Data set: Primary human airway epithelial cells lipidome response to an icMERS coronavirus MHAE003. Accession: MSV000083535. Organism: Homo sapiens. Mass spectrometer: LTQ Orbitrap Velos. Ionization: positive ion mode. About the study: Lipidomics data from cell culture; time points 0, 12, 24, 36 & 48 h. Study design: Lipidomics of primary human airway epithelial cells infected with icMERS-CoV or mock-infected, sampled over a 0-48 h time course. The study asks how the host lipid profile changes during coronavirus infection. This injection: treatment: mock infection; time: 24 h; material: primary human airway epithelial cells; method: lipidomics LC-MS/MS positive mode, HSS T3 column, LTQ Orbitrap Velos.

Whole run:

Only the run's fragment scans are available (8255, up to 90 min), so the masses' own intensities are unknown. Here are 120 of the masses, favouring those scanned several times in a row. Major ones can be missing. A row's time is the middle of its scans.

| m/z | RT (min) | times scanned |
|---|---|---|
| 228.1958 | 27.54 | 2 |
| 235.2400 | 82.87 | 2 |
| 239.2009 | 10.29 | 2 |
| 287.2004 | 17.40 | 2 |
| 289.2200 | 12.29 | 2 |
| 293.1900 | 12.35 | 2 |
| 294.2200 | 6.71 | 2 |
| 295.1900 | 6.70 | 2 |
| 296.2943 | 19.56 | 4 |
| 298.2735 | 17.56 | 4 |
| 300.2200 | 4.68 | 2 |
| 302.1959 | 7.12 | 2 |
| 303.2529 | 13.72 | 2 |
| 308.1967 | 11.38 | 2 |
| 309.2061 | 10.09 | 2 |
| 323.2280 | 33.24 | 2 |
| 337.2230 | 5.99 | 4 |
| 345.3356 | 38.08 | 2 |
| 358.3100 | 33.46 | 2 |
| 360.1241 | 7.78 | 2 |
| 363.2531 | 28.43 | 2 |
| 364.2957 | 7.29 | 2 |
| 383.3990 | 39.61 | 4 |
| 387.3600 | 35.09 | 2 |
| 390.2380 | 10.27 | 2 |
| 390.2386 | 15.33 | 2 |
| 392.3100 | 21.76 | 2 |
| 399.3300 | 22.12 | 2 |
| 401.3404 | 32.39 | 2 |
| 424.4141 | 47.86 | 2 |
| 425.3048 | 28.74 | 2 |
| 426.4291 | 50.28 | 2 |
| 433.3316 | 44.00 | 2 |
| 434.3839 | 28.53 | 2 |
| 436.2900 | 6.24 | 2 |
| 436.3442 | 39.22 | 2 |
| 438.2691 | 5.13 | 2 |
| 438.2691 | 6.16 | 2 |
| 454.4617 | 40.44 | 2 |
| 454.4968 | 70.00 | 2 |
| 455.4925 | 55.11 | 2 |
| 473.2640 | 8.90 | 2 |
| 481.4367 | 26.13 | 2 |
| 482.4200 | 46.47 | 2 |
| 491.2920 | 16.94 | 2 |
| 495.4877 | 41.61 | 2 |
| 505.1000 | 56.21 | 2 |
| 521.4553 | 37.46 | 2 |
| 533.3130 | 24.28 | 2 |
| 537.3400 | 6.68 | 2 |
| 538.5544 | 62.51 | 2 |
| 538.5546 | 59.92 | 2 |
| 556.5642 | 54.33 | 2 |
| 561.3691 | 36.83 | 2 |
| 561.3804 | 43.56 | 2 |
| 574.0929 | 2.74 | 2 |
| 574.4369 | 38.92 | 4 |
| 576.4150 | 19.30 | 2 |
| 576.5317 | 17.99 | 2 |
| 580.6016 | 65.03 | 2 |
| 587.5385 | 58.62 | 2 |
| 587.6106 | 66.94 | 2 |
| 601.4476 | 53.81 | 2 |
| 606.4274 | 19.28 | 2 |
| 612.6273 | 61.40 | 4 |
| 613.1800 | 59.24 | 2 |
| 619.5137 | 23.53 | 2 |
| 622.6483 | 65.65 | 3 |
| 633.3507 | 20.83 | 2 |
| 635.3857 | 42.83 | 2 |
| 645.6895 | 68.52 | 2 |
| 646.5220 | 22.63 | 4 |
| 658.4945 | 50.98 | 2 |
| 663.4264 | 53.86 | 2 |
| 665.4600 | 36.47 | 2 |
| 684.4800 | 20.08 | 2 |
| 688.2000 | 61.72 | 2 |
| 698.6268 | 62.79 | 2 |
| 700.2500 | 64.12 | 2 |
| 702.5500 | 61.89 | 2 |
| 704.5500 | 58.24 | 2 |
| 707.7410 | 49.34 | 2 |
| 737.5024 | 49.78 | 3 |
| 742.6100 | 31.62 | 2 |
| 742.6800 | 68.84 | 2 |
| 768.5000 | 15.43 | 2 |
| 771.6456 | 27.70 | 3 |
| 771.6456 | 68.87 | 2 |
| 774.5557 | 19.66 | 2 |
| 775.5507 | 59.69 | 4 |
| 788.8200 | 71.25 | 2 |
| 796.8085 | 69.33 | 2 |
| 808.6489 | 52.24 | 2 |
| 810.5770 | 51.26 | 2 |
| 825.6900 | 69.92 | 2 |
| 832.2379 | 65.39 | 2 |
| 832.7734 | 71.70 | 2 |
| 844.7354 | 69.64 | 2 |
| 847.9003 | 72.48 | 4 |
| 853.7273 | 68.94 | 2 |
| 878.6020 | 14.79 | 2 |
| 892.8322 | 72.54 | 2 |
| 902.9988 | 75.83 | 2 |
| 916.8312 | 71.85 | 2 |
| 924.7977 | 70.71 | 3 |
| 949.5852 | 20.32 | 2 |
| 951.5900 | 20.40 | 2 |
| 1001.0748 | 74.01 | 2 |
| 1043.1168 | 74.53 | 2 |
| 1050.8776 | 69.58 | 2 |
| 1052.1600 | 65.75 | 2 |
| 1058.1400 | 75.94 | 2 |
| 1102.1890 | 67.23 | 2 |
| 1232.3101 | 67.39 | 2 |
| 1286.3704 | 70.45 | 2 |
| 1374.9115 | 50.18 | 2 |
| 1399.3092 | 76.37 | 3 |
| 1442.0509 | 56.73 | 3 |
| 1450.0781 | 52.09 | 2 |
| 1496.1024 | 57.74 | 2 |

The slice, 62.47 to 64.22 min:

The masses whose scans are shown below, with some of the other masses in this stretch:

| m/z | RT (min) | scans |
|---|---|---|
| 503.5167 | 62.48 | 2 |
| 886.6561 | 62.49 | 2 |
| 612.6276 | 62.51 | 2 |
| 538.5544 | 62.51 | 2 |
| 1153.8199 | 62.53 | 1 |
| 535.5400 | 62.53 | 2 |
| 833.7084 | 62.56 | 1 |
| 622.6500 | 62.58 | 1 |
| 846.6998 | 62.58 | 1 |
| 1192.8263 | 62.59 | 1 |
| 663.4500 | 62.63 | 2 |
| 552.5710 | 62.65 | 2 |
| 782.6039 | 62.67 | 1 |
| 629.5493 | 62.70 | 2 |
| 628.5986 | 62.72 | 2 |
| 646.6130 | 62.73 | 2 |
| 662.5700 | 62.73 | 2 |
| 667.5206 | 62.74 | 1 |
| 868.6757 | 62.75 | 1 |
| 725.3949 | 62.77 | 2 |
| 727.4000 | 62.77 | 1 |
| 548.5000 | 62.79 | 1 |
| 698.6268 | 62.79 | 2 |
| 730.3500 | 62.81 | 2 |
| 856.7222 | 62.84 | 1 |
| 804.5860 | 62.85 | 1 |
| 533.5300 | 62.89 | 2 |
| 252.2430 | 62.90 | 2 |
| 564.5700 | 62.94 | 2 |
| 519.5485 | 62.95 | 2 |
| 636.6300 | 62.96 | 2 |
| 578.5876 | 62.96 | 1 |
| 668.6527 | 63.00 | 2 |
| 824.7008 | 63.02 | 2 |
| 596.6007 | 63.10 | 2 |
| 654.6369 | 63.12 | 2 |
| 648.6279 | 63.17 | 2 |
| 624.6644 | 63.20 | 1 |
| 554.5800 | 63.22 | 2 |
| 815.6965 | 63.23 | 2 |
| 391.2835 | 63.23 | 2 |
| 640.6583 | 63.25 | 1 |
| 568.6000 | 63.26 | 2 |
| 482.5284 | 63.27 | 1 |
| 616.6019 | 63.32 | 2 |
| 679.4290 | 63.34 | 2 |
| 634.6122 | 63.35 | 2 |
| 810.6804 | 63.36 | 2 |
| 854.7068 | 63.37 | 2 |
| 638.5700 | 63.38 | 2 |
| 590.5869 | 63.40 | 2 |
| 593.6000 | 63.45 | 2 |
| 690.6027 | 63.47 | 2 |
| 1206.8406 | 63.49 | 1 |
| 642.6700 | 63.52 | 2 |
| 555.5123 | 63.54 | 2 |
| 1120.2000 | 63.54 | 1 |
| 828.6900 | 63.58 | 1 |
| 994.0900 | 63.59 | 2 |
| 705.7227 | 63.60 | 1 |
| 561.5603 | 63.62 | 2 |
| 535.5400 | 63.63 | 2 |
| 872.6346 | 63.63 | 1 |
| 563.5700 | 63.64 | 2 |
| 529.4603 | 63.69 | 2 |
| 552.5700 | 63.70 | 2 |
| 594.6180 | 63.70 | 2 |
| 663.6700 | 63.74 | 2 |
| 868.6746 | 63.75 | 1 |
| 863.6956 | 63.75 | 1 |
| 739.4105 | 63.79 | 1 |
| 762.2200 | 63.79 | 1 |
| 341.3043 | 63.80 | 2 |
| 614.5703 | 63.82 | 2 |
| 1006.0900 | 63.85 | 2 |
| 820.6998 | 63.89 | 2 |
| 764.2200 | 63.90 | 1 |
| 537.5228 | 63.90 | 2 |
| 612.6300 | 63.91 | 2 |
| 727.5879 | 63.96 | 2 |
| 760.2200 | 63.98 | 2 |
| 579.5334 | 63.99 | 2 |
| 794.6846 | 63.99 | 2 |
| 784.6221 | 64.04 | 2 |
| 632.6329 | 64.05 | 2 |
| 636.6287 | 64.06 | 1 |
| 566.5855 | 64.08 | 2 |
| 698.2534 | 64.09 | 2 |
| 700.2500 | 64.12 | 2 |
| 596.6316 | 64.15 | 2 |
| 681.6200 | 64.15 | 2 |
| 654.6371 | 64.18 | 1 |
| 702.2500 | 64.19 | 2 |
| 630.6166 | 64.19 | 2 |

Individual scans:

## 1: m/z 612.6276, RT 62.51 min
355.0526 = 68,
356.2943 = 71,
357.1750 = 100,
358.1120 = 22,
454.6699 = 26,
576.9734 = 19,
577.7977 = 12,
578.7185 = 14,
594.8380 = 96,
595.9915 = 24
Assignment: Best ion formula, uncertain: C39H82NO3+. This scan alone may not settle the call. Some main peaks are unassigned, so the spectrum may be mixed.

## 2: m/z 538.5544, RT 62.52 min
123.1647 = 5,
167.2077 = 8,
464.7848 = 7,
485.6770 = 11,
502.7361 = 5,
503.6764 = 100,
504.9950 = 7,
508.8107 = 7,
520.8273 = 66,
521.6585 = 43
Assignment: The ion is C35H72NO2+. This scan alone may not settle the call. Some main peaks are unassigned, so the spectrum may be mixed.

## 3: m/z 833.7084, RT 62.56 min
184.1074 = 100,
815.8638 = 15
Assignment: The ion is C47H98N2O7P+. This scan alone may not settle the call. Some main peaks are unassigned, so the spectrum may be mixed.

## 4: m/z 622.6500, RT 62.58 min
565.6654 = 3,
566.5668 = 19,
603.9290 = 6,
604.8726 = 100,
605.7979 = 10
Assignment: Reads as inorganic or metal-containing ion. This scan alone may not settle the call. Estimated probability 0.78.

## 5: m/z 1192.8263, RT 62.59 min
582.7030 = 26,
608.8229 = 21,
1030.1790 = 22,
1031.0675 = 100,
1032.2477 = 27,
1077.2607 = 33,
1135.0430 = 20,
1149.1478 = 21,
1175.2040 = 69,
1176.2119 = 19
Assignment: Best ion formula, uncertain: C60H110N11O13+.

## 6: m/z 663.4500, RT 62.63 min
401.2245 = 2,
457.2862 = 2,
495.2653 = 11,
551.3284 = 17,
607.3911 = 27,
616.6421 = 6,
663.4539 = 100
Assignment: [M+H]+ of C42H63O4P; probably Tris(2,4-di-tert-butylphenyl)phosphate, CC(C)(C)c1ccc(OP(=O)(Oc2ccc(C(C)(C)C)cc2C(C)(C)C)Oc2ccc(C(C)(C)C)cc2C(C)(C)C)c(C(C)(C)C)c1 or a near isomer. Estimated probability 0.76. Class: Organic phosphoric acids and derivatives.
Fragment ions:
- 663.4539 = precursor
- 607.3911 = C38H56O4P+
- 551.3284 = C34H48O4P+
- 495.2653 = C30H40O4P+
- 457.2862 = C28H42O3P+
- 401.2245 = C24H34O3P+
Ranked candidates for C42H63O4P [M+H]+:
- Tris(2,4-di-tert-butylphenyl)phosphate, CC(C)(C)c1ccc(OP(=O)(Oc2ccc(C(C)(C)C)cc2C(C)(C)C)Oc2ccc(C(C)(C)C)cc2C(C)(C)C)c(C(C)(C)C)c1 (0.38)
- not listed (0.62)

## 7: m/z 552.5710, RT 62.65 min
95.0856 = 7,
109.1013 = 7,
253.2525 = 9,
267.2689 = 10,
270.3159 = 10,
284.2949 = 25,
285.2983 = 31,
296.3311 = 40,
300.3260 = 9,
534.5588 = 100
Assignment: C36H74NO2+; most likely C36H73NO2 as [M+H]+. No structure assigned. Estimated probability 0.86.
Fragment ions:
- 534.5588 = C36H72NO+
- 300.3260 = C19H42NO+
- 296.3311 = C20H42N+
- 284.2949 = C18H38NO+
- 270.3159 = C18H40N+
- 267.2689 = C18H35O+
- 253.2525 = C17H33O+
- 109.1013 = C8H13+
- 95.0856 = C7H11+
Ranked candidates for C36H73NO2 [M+H]+:
- N-(1-hydroxyoctadecan-2-yl)octadecanamide, CCCCCCCCCCCCCCCCCC(=O)NC(CO)CCCCCCCCCCCCCCCC (0.08)
- CCCCCCCCCCCCCCCCCCNC(CO)C(=O)CCCCCCCCCCCCCCC (in silico) (0.06)
- not listed (0.86)

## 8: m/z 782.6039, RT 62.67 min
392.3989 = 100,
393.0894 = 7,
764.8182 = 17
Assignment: A weak lead: PE 40:2, C45H86NO8P, [M+H-H2O]+. Estimated probability 0.51.

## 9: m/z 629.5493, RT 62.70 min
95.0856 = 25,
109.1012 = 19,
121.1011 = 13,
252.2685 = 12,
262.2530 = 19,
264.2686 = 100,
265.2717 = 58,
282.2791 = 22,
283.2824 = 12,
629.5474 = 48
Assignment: Reads as inorganic or metal-containing ion. This scan alone may not settle the call. Estimated probability 0.78.

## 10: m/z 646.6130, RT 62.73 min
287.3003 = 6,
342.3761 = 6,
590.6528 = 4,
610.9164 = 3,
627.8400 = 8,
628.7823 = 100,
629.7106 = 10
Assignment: Best ion formula, uncertain: C42H80NO3+. This scan alone may not settle the call. Some main peaks are unassigned, so the spectrum may be mixed.

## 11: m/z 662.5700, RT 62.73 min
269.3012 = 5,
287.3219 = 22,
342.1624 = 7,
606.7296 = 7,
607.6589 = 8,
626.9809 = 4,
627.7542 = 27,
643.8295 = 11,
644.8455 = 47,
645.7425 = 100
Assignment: The ion is C41H76NO5+. This scan alone may not settle the call. Some main peaks are unassigned, so the spectrum may be mixed.

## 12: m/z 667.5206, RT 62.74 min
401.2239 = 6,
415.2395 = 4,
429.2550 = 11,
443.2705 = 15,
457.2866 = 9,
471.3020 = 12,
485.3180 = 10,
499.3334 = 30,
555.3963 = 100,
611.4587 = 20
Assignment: Best ion formula, uncertain: C43H72O3P+. Estimated probability 0.51.
Fragment ions:
- 611.4587 = C39H64O3P+
- 555.3963 = C35H56O3P+
- 499.3334 = C31H48O3P+
- 485.3180 = C30H46O3P+
- 471.3020 = C29H44O3P+
- 457.2866 = C28H42O3P+
- 443.2705 = C27H40O3P+
- 429.2550 = C26H38O3P+
- 415.2395 = C25H36O3P+
- 401.2239 = C24H34O3P+

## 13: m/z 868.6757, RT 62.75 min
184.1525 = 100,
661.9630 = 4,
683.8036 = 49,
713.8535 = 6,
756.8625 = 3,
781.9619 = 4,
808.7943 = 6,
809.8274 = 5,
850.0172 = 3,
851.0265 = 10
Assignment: Best ion formula, uncertain: C50H95NO8P+. This scan alone may not settle the call. Some main peaks are unassigned, so the spectrum may be mixed.

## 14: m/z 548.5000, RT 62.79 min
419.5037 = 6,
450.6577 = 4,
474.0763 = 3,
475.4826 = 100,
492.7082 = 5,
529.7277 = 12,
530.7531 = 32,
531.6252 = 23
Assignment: Best ion formula, uncertain: C35H66NO3+. This scan alone may not settle the call. Some main peaks are unassigned, so the spectrum may be mixed.

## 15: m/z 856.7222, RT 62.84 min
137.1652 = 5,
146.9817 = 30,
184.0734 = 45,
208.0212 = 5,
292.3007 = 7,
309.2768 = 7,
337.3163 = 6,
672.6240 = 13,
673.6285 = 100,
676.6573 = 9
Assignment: Best ion formula, uncertain: C49H99N3O6P+. This ion alone may not settle the call. Estimated probability 0.66.
Fragment ions:
- 676.6573 = C44H86NO3+
- 292.3007 = C20H38N+
- 184.0734 = C5H15NO4P+

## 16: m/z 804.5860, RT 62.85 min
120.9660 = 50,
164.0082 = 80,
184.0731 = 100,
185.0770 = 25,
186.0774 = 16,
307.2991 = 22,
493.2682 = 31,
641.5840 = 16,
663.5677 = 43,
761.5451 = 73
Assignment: Best ion formula, uncertain: C45H84NNaO7P+. Estimated probability 0.74. Class: Glycerophospholipids.
Fragment ions:
- 761.5451 = C43H79NaO7P+
- 663.5677 = C43H76NaO3+
- 493.2682 = C25H43NaO6P+
- 307.2991 = C21H39O+
- 164.0082 = C2H8NNaO4P+

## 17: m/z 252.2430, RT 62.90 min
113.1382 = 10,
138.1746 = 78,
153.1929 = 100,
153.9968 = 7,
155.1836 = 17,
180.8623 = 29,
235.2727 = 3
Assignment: The ion is C15H30N3+. This scan alone may not settle the call. Some main peaks are unassigned, so the spectrum may be mixed.

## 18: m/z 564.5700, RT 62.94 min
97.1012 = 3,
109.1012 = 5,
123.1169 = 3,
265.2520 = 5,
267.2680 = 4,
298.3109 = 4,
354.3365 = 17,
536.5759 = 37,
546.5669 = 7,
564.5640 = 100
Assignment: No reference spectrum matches. Tentative formulas, best first: C37H74NO2+, score 0.64. Under C37H74NO2+: assigned product ions: 536.5759 C36H74NO+, 354.3365 C22H44NO2+, 298.3109 C19H40NO+, 267.2680 C18H35O+, 265.2520 C18H33O+, 123.1169 C9H15+, 109.1012 C8H13+, 97.1012 C7H13+. Mass differences fit CO to 536.5759.

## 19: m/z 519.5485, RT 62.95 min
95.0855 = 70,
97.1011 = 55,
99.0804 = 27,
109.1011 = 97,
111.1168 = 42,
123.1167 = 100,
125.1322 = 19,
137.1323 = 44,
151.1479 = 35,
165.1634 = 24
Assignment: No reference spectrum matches. Tentative formulas, best first: C36H71O+, score 0.60. The first would be C36H70O as [M+H]+. Under C36H71O+: assigned product ions: 165.1634 C12H21+, 151.1479 C11H19+, 137.1323 C10H17+, 125.1322 C9H17+, 123.1167 C9H15+, 111.1168 C8H15+, 109.1011 C8H13+, 99.0804 C6H11O+, 97.1011 C7H13+, 95.0855 C7H11+.

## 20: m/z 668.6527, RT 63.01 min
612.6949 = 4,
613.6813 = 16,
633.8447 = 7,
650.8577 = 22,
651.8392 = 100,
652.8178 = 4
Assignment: The ion is C42H86NO4+. This scan alone may not settle the call. Some main peaks are unassigned, so the spectrum may be mixed.

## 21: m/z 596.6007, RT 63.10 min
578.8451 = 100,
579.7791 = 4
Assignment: Best ion formula, uncertain: C38H78NO3+. This scan alone may not settle the call. Some main peaks are unassigned, so the spectrum may be mixed.

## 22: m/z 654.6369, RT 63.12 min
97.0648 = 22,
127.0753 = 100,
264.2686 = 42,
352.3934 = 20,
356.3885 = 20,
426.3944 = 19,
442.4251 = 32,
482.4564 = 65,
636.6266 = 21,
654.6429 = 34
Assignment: A weak lead: Cer 41:0;O3, C41H83NO4, [M+H]+. Estimated probability 0.58.
Fragment ions:
- 654.6429 = precursor
- 636.6266 = C41H82NO3+
- 482.4564 = C30H60NO3+
- 442.4251 = C27H56NO3+
- 426.3944 = C26H52NO3+
- 356.3885 = C23H50NO+
- 352.3934 = C24H50N+
- 264.2686 = C18H34N+
- 127.0753 = C7H11O2+
- 97.0648 = C6H9O+

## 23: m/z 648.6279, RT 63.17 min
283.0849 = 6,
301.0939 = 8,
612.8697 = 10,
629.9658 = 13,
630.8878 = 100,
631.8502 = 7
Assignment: The ion is C42H82NO3+. This scan alone may not settle the call.

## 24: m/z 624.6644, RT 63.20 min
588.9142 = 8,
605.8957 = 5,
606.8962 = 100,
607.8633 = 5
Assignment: Best ion formula, uncertain: C41H86NO2+.

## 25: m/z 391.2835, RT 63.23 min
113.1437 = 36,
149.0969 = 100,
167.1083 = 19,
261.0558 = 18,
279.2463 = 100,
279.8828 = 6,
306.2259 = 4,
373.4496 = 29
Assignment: Best ion formula, uncertain: C24H39O4+. Some main peaks are unassigned, so the spectrum may be mixed.

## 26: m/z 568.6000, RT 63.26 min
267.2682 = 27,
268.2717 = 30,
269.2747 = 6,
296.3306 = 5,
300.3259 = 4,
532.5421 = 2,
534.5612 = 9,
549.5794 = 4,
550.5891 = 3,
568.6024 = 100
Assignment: Reads as inorganic or metal-containing ion. This scan alone may not settle the call. Estimated probability 0.78.

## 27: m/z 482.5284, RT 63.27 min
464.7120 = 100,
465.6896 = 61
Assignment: Reads as inorganic or metal-containing ion. This scan alone may not settle the call. Estimated probability 0.78.

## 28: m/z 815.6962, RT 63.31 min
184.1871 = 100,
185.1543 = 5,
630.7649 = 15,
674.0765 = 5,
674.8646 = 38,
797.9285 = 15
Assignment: Best ion formula, uncertain: C47H96N2O6P+. This scan alone may not settle the call. Some main peaks are unassigned, so the spectrum may be mixed.

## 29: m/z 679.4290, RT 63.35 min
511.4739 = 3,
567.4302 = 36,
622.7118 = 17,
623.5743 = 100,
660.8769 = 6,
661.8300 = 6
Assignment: Best ion formula, uncertain: C36H65NaO8P+. Some main peaks are unassigned, so the spectrum may be mixed.

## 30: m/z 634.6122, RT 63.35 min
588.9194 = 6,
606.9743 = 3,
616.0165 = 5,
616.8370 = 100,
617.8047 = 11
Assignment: The ion is C41H80NO3+. This scan alone may not settle the call.

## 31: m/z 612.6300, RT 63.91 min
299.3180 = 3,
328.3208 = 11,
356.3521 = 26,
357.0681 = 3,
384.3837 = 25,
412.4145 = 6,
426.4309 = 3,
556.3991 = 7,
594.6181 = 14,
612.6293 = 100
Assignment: Best ion formula, uncertain: C39H82NO3+. Estimated probability 0.77.
Fragment ions:
- 612.6293 = precursor
- 594.6181 = C39H80NO2+
- 426.4309 = C27H56NO2+
- 412.4145 = C26H54NO2+
- 384.3837 = C24H50NO2+
- 356.3521 = C22H46NO2+
- 328.3208 = C20H42NO2+

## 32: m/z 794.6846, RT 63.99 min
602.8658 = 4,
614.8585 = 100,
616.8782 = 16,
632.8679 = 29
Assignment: The ion is C48H92NO7+. This scan alone may not settle the call. Some main peaks are unassigned, so the spectrum may be mixed.

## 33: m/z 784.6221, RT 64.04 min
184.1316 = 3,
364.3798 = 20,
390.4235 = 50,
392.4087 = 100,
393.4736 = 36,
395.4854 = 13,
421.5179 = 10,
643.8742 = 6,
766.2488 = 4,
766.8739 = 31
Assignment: The ion is C45H87NO7P+. This scan alone may not settle the call. Some main peaks are unassigned, so the spectrum may be mixed.

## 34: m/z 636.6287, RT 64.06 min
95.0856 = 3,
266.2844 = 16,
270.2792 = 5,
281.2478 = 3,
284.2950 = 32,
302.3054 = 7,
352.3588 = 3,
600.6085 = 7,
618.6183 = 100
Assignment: A weak lead: Cer 41:1;O2, C41H81NO3, [M+H]+. Estimated probability 0.55.
Fragment ions:
- 618.6183 = C41H80NO2+
- 600.6085 = C41H78NO+
- 302.3054 = C18H40NO2+
- 284.2950 = C18H38NO+
- 270.2792 = C17H36NO+
- 266.2844 = C18H36N+

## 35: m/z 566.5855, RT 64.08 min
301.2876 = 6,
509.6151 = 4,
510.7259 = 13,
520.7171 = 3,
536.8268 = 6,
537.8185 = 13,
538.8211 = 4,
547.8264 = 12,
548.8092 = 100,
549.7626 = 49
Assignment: The ion is C37H76NO2+. This scan alone may not settle the call.

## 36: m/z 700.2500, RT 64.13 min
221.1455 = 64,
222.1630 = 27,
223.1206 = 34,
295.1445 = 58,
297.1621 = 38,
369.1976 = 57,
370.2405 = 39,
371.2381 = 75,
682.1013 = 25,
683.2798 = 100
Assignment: Reads as siloxane background ion. This scan alone may not settle the call. Estimated probability 0.93.

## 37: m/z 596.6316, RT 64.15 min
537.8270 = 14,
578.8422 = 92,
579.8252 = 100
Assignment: Best ion formula, uncertain: C39H82NO2+. This scan alone may not settle the call.

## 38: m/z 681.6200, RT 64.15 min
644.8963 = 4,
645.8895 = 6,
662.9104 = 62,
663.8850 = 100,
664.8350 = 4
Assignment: Reads as inorganic or metal-containing ion. Estimated probability 0.80.

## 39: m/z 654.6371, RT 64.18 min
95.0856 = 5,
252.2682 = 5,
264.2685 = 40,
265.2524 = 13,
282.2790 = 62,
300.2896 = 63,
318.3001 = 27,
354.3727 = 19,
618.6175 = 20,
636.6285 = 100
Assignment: Likely the lipid Cer 41:0;O3 (C41H83NO4, [M+H]+). Estimated probability 0.78.
Fragment ions:
- 636.6285 = C41H82NO3+
- 618.6175 = C41H80NO2+
- 354.3727 = C23H48NO+
- 318.3001 = C18H40NO3+
- 300.2896 = C18H38NO2+
- 282.2790 = C18H36NO+
- 265.2524 = C18H33O+
- 264.2685 = C18H34N+
- 252.2682 = C17H34N+
- 95.0856 = C7H11+

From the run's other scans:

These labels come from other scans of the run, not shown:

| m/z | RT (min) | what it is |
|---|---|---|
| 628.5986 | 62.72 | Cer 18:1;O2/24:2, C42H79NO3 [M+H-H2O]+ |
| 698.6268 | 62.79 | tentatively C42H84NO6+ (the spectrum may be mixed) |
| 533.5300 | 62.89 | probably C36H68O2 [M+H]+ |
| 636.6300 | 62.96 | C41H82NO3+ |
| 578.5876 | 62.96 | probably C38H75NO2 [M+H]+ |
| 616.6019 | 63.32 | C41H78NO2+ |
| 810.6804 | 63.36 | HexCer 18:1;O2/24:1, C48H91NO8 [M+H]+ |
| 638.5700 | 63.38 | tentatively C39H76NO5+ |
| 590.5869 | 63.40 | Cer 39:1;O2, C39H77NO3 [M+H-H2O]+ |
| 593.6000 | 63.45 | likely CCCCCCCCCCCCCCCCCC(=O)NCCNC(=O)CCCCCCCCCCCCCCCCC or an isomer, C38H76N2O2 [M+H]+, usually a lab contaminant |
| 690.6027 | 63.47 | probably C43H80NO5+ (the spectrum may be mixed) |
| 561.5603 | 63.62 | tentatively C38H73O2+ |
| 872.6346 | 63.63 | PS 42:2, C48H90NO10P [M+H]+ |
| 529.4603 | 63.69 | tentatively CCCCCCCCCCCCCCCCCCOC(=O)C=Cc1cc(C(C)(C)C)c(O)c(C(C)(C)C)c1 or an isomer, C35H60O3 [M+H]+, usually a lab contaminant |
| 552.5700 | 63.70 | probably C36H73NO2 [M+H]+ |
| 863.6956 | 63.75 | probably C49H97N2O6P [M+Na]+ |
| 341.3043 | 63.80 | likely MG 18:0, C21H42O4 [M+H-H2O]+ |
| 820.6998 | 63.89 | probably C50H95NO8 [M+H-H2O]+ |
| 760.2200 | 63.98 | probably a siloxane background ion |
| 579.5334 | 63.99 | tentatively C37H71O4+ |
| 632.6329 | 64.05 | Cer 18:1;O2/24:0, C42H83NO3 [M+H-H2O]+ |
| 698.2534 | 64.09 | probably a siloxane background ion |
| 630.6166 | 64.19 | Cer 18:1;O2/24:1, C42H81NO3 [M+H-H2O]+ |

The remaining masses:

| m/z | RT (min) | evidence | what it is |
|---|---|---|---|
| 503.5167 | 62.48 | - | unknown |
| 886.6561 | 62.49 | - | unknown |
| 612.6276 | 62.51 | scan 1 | tentatively C39H82NO3+ (the spectrum may be mixed) |
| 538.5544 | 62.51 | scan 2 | probably C35H72NO2+ (the spectrum may be mixed) |
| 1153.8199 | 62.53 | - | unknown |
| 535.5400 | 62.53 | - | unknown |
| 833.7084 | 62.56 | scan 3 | probably C47H98N2O7P+ (the spectrum may be mixed) |
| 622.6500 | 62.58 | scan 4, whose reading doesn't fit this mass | unknown |
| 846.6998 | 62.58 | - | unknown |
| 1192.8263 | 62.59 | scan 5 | tentatively C60H110N11O13+ |
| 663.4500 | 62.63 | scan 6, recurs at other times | likely Tris(2,4-di-tert-butylphenyl)phosphate or an isomer, C42H63O4P [M+H]+, usually a lab contaminant (perhaps background, or a peak's tail) |
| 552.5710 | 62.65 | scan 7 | probably C36H73NO2 [M+H]+ |
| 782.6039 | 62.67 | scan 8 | tentatively PE 40:2, C45H86NO8P [M+H-H2O]+ |
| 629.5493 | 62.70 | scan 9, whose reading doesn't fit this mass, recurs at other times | unknown (perhaps background, or a peak's tail) |
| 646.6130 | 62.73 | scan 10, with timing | probably [M+H]+ of the molecule that gives 628.5986 (Cer 18:1;O2/24:2) |
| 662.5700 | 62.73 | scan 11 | probably C41H76NO5+ (the spectrum may be mixed) |
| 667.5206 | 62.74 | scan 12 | tentatively C43H72O3P+ |
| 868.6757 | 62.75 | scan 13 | tentatively C50H95NO8P+ (the spectrum may be mixed) |
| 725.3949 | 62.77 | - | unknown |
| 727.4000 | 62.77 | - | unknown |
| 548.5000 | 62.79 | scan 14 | tentatively C35H66NO3+ (the spectrum may be mixed) |
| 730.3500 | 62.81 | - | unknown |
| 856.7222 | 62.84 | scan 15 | tentatively C49H99N3O6P+ |
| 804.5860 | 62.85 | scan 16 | tentatively C45H84NNaO7P+ |
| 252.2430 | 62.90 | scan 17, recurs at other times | probably C15H30N3+ (the spectrum may be mixed) (perhaps background, or a peak's tail) |
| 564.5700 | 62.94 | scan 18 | unknown |
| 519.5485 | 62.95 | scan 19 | unknown |
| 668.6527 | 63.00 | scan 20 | probably C42H86NO4+ (the spectrum may be mixed) |
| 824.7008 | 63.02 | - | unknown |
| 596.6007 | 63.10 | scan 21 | tentatively C38H78NO3+ (the spectrum may be mixed) |
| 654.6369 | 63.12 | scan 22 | tentatively Cer 41:0;O3, C41H83NO4 [M+H]+ |
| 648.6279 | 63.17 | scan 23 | probably C42H82NO3+ |
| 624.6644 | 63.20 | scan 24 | tentatively C41H86NO2+ |
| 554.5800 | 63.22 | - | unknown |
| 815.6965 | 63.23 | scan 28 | tentatively C47H96N2O6P+ (the spectrum may be mixed) |
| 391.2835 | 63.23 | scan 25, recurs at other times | tentatively C24H39O4+ (the spectrum may be mixed) (perhaps background, or a peak's tail) |
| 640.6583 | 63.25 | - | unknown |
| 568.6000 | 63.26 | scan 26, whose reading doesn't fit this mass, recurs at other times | unknown (perhaps background, or a peak's tail) |
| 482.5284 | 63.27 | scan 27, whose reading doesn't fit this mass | unknown |
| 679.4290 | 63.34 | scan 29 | tentatively C36H65NaO8P+ (the spectrum may be mixed) |
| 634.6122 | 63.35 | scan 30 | probably C41H80NO3+ |
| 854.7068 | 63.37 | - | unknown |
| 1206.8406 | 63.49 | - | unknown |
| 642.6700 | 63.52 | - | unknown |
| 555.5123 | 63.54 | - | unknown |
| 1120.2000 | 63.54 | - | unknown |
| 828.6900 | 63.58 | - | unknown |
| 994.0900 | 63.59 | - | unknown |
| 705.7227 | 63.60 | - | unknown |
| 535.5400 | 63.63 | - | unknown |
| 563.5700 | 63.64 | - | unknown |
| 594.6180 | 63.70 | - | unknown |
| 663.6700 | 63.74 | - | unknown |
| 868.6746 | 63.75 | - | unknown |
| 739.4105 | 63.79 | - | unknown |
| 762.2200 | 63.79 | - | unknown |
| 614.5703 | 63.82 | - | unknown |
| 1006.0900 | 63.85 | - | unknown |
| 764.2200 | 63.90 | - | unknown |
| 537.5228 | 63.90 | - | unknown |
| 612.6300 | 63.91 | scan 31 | tentatively C39H82NO3+ |
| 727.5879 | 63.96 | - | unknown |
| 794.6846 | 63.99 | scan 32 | probably C48H92NO7+ (the spectrum may be mixed) |
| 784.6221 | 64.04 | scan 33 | probably C45H87NO7P+ (the spectrum may be mixed) |
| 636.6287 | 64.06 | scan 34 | tentatively Cer 41:1;O2, C41H81NO3 [M+H]+ |
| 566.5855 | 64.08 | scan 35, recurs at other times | probably C37H76NO2+ (perhaps background, or a peak's tail) |
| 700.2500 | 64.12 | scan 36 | probably a siloxane background ion |
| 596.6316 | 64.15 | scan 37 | tentatively C39H82NO2+ |
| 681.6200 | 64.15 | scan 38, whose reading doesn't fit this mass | unknown |
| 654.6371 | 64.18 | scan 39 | likely Cer 41:0;O3, C41H83NO4 [M+H]+ |
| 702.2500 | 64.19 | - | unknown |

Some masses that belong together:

- At 62.72 min, 2 masses probably come from one molecule, Cer 18:1;O2/24:2 (C42H79NO3): 628.5986 [M+H-H2O]+ and 646.6130 [M+H]+.